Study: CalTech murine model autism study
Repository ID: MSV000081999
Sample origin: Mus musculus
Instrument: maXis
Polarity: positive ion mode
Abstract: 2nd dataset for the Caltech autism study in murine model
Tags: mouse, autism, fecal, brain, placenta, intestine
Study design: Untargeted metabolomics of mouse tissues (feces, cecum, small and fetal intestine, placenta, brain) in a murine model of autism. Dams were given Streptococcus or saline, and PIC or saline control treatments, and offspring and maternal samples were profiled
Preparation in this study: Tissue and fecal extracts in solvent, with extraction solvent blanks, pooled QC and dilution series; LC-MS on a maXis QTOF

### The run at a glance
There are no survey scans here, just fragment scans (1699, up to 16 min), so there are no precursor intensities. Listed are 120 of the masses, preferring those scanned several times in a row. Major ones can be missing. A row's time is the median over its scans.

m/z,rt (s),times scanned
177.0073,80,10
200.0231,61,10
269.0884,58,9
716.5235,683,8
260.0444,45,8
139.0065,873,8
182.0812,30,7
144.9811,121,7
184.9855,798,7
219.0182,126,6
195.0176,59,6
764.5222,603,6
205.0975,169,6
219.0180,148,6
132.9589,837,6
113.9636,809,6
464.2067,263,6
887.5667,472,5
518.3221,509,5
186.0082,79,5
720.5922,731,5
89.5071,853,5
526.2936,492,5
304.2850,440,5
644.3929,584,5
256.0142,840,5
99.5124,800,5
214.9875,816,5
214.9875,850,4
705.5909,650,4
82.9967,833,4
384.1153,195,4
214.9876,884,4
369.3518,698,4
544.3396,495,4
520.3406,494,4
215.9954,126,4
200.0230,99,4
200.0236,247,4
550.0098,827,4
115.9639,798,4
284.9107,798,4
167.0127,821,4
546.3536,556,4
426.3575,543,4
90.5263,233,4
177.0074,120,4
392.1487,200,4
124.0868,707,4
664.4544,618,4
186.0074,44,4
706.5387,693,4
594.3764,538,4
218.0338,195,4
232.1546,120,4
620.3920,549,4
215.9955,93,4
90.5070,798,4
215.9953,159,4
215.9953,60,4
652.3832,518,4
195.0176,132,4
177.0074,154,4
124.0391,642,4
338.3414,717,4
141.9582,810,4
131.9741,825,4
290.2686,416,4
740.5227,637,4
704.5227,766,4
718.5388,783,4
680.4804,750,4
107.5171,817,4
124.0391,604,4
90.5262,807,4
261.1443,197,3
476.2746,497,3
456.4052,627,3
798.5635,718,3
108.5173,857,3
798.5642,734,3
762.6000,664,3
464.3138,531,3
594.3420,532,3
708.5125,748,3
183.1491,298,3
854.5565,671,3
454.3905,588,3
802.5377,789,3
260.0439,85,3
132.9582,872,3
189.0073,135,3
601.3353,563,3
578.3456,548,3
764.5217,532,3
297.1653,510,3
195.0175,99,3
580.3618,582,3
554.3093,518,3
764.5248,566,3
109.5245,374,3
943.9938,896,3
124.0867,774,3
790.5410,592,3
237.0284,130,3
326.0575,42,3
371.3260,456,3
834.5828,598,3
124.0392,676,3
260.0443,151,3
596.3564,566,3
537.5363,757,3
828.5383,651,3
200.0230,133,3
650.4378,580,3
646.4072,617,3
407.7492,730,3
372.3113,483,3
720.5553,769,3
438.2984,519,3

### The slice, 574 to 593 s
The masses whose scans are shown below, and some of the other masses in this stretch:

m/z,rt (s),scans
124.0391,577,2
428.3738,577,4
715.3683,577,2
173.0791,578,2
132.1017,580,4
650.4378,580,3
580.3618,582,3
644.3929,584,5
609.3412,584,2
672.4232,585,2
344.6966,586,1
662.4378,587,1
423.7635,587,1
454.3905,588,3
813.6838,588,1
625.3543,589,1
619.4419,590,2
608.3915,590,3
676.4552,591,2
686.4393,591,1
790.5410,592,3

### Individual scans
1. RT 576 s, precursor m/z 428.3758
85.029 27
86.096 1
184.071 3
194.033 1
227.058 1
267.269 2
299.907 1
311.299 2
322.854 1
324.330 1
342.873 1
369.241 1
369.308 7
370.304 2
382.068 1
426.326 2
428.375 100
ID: Tentative composition C25H50NO4+. This scan alone may not settle the call.
Peak formulas, by exact mass: 85.029 C4H5O2+ | 86.096 C5H12N+ | 267.269 C18H35O+ | 428.375 C25H50NO4+ (precursor)

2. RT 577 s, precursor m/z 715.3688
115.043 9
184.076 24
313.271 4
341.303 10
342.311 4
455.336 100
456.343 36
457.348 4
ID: Tentatively the lipid PI 23:1;O2 (C32H59O15P, [M+H]+).
Peak formulas, by exact mass: 313.271 C19H37O3+ | 341.303 C21H41O3+ | 455.336 C26H47O6+

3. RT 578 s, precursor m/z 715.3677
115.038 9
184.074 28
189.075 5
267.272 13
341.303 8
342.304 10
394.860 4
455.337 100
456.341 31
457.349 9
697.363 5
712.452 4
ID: Tentatively the lipid PI 23:1;O2 (C32H59O15P, [M+H]+).
Peak formulas, by exact mass: 115.038 C5H7O3+ | 189.075 C8H13O5+ | 341.303 C21H41O3+ | 455.337 C26H47O6+ | 457.349 C26H49O6+

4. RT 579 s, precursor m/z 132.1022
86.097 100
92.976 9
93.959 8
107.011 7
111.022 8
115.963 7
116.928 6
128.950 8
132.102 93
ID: [M+H]+ of C6H13NO2; a weak lead is Leucine, CC(C)CC(N)C(=O)O or something close to it. Class: Carboxylic acids and derivatives. This scan alone may not settle the call.
Peak formulas, by exact mass: 86.097 C5H12N+ | 132.102 C6H14NO2+ (precursor)

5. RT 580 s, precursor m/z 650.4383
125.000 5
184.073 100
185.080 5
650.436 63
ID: C33H65NO9P+; most likely C33H64NO9P as [M+H]+. No structure assigned. Class: Glycerophospholipids.
Peak formulas, by exact mass: 125.000 C2H6O4P+ | 184.073 C5H15NO4P+ | 185.080 C9H13O4+ | 650.436 C33H65NO9P+ (precursor)

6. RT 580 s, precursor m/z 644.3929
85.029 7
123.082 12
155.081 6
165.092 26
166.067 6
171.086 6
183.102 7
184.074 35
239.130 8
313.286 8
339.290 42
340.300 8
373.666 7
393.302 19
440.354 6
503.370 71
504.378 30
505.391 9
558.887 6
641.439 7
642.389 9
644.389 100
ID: Tentative composition C33H59NO9P+. This scan alone may not settle the call.
Peak formulas, by exact mass: 85.029 C4H5O2+ | 165.092 C10H13O2+ | 183.102 C10H15O3+ | 313.286 C23H37+ | 339.290 C21H39O3+ | 340.300 C24H38N+ | 393.302 C24H41O4+ | 440.354 C29H46NO2+ | 503.370 C31H51O5+ | 504.378 C27H55NO5P+ | 505.391 C31H53O5+ | 644.389 C33H59NO9P+ (precursor)

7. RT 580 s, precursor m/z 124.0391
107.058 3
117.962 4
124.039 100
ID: Tentative composition C6H6NO2+. This scan alone may not settle the call.

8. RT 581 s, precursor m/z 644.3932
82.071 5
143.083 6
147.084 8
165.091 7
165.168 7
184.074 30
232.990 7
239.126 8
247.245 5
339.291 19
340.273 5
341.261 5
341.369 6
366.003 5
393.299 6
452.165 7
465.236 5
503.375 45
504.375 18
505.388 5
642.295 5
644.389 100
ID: Tentative composition C33H59NO9P+. This scan alone may not settle the call.
Peak formulas, by exact mass: 165.091 C10H13O2+ | 239.126 C13H19O4+ | 393.299 C24H41O4+ | 503.375 C31H51O5+ | 505.388 C31H53O5+ | 644.389 C33H59NO9P+ (precursor)

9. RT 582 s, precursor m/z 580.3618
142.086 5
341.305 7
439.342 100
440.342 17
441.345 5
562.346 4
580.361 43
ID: The ion is C28H55NO9P+. Class: Glycerophospholipids. This scan alone may not settle the call.
Peak formulas, by exact mass: 142.086 C7H12NO2+ | 341.305 C21H41O3+ | 439.342 C26H47O5+ | 562.346 C28H53NO8P+ | 580.361 C28H55NO9P+ (precursor)

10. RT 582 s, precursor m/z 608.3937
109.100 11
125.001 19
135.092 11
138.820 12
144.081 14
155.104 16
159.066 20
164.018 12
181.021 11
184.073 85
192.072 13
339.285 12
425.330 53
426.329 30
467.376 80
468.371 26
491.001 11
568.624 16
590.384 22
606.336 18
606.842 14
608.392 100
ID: Tentative composition C30H59NO9P+.
Peak formulas, by exact mass: 109.100 C8H13+ | 125.001 C2H6O4P+ | 144.081 C10H10N+ | 159.066 C7H11O4+ | 164.018 C4H6NO6+ | 184.073 C5H15NO4P+ | 467.376 C28H51O5+ | 590.384 C30H57NO8P+ | 608.392 C30H59NO9P+ (precursor)

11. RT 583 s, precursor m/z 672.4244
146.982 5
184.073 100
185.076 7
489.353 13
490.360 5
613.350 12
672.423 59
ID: Appears at about the same time as scan 5, and the two masses fit one molecule, C33H64NO9P, as [M+H]+ there and [M+Na]+ here. That would make the ion C33H64NNaO9P+.
Peak formulas, by exact mass: 146.982 C2H5NaO4P+ | 613.350 C30H55NaO9P+ | 672.423 C33H64NNaO9P+ (precursor)

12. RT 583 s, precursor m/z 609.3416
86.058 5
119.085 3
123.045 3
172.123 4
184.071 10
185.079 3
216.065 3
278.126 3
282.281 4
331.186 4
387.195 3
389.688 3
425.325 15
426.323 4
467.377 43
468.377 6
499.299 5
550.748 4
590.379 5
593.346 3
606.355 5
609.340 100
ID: Tentative composition C34H50NaO8+. This ion alone may not settle the call.

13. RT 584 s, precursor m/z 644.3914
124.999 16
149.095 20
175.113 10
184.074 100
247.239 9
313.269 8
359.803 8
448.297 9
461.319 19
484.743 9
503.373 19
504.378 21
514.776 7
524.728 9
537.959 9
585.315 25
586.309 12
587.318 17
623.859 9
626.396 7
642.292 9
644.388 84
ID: Tentative composition C33H59NO9P+. Class: Glycerophospholipids.
Peak formulas, by exact mass: 124.999 C2H6O4P+ | 149.095 C10H13O+ | 175.113 C12H15O+ | 448.297 C26H43NO3P+ | 461.319 C28H46O3P+ | 503.373 C31H51O5+ | 504.378 C27H55NO5P+ | 585.315 C30H50O9P+ | 586.309 C29H49NO9P+ | 644.388 C33H59NO9P+ (precursor)

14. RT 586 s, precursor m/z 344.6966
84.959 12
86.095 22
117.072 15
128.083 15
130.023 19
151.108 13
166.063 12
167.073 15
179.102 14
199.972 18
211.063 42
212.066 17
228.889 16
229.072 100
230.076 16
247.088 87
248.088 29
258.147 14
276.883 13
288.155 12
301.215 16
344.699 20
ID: Unassigned.

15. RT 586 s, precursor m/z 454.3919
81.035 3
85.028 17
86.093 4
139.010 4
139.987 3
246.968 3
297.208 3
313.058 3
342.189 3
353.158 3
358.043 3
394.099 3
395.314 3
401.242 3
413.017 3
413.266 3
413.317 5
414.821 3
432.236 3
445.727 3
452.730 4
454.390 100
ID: Tentative composition C27H52NO4+. This scan alone may not settle the call.

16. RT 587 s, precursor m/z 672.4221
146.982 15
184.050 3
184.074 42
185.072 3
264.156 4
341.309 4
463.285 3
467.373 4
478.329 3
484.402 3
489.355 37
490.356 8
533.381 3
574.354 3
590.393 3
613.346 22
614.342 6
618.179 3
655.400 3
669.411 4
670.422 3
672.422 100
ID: Elutes with scan 5, and the two masses fit one molecule, C33H64NO9P, as [M+H]+ there and [M+Na]+ here. The ion is then C33H64NNaO9P+.
Peak formulas, by exact mass: 146.982 C2H5NaO4P+ | 264.156 C13H23NNaO3+ | 613.346 C30H55NaO9P+ | 614.342 C29H54NNaO9P+ | 672.422 C33H64NNaO9P+ (precursor)

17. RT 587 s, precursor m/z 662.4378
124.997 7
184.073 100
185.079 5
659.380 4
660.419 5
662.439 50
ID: Tentatively the lipid PS O-28:2 (C34H64NO9P, [M+H]+).
Peak formulas, by exact mass: 184.073 C5H15NO4P+ | 662.439 C34H65NO9P+ (precursor)

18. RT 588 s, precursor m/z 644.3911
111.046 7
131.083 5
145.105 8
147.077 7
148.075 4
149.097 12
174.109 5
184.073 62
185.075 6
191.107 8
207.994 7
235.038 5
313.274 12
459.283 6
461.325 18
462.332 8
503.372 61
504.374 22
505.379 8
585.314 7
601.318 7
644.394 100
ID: Tentative composition C33H59NO9P+. Class: Glycerophospholipids.
Peak formulas, by exact mass: 148.075 C9H10NO+ | 184.073 C5H15NO4P+ | 191.107 C12H15O2+ | 313.274 C19H37O3+ | 459.283 C24H44O6P+ | 461.325 C28H45O5+ | 503.372 C31H51O5+ | 585.314 C30H50O9P+ | 644.394 C33H59NO9P+ (precursor)

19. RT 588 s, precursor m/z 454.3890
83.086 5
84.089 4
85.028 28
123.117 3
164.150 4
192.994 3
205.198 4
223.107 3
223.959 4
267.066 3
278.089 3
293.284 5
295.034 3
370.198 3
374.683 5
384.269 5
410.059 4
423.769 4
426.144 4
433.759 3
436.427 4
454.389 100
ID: Tentative composition C27H52NO4+.

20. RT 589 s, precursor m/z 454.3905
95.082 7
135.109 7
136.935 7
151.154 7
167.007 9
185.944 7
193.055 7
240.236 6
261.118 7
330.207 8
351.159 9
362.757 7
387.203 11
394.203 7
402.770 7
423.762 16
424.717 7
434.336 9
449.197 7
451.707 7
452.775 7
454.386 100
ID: Tentative composition C27H52NO4+. This scan alone may not settle the call.

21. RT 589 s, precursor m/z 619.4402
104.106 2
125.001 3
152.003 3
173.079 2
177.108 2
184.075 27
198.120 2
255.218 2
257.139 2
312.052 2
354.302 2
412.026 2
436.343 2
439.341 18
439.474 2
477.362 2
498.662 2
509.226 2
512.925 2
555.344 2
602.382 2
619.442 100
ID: Unassigned.

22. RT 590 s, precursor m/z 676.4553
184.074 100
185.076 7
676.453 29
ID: C35H67NO9P+; most likely C35H66NO9P as [M+H]+. No structure assigned. Class: Glycerophospholipids.

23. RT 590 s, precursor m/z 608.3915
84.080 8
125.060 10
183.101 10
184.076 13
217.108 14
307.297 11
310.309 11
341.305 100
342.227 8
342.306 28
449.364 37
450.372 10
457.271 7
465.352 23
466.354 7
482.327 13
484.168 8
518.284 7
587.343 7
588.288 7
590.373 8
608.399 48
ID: Tentatively the lipid PE 25:1;O (C30H58NO9P, [M+H]+). This scan alone may not settle the call.
Peak formulas, by exact mass: 84.080 C5H10N+ | 125.060 C7H9O2+ | 183.101 C10H15O3+ | 184.076 C12H10NO+ | 217.108 C10H17O5+ | 307.297 C21H39O+ | 310.309 C20H40NO+ | 341.305 C21H41O3+ | 342.227 C18H32NO5+ | 449.364 C28H49O4+ | 450.372 C24H53NO4P+

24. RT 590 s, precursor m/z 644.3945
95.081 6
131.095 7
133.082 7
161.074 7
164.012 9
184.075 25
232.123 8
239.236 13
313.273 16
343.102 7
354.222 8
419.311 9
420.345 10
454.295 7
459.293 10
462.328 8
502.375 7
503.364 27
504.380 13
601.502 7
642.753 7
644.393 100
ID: Tentative composition C33H59NO9P+. This scan alone may not settle the call.
Peak formulas, by exact mass: 239.236 C16H31O+ | 313.273 C19H37O3+ | 354.222 C26H28N+ | 420.345 C26H46NO3+ | 454.295 C21H45NO7P+ | 503.364 C31H52O3P+ | 504.380 C27H55NO5P+ | 644.393 C33H59NO9P+ (precursor)

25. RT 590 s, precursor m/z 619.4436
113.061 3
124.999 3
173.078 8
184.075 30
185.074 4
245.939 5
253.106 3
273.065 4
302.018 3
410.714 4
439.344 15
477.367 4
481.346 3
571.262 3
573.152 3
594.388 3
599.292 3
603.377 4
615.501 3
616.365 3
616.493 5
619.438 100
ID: Tentative composition C32H64N2O7P+.
Peak formulas, by exact mass: 184.075 C12H10NO+ | 477.367 C26H54O5P+ | 619.438 C32H64N2O7P+ (precursor)

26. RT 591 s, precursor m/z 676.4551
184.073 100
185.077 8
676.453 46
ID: C35H67NO9P+; most likely C35H66NO9P as [M+H]+. No structure assigned. Class: Glycerophospholipids.
Peak formulas, by exact mass: 184.073 C5H15NO4P+ | 676.453 C35H67NO9P+ (precursor)

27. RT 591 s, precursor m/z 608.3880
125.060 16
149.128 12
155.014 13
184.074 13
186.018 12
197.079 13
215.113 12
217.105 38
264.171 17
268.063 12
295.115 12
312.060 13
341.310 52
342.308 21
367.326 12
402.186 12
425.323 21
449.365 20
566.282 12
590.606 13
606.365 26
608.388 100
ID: Tentative composition C30H59NO9P+. This scan alone may not settle the call.

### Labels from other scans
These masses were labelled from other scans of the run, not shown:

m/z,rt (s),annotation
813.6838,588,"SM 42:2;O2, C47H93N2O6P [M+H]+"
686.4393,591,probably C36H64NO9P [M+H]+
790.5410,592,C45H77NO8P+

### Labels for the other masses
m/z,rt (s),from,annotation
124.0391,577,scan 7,tentatively C6H6NO2+
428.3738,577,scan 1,tentatively C25H50NO4+
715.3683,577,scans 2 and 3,"tentatively PI 23:1;O2, C32H59O15P [M+H]+"
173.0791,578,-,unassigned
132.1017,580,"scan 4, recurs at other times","tentatively Leucine or an isomer, C6H13NO2 [M+H]+ (perhaps background, or a peak's tail)"
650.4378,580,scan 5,probably C33H64NO9P [M+H]+
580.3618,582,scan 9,probably C28H55NO9P+
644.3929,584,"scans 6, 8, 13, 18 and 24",tentatively C33H59NO9P+
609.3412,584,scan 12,tentatively C34H50NaO8+
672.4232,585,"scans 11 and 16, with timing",probably [M+Na]+ of the molecule that gives 650.4378 (C33H64NO9P)
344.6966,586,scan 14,unassigned
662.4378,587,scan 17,"tentatively PS O-28:2, C34H64NO9P [M+H]+"
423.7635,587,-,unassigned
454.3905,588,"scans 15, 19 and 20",tentatively C27H52NO4+
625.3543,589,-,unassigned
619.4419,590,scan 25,tentatively C32H64N2O7P+
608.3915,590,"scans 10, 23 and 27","tentatively PE 25:1;O, C30H58NO9P [M+H]+"
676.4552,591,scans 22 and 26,probably C35H66NO9P [M+H]+

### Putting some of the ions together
- At 580 s, 2 masses probably come from one molecule, C33H64NO9P: 650.4378 [M+H]+ and 672.4232 [M+Na]+.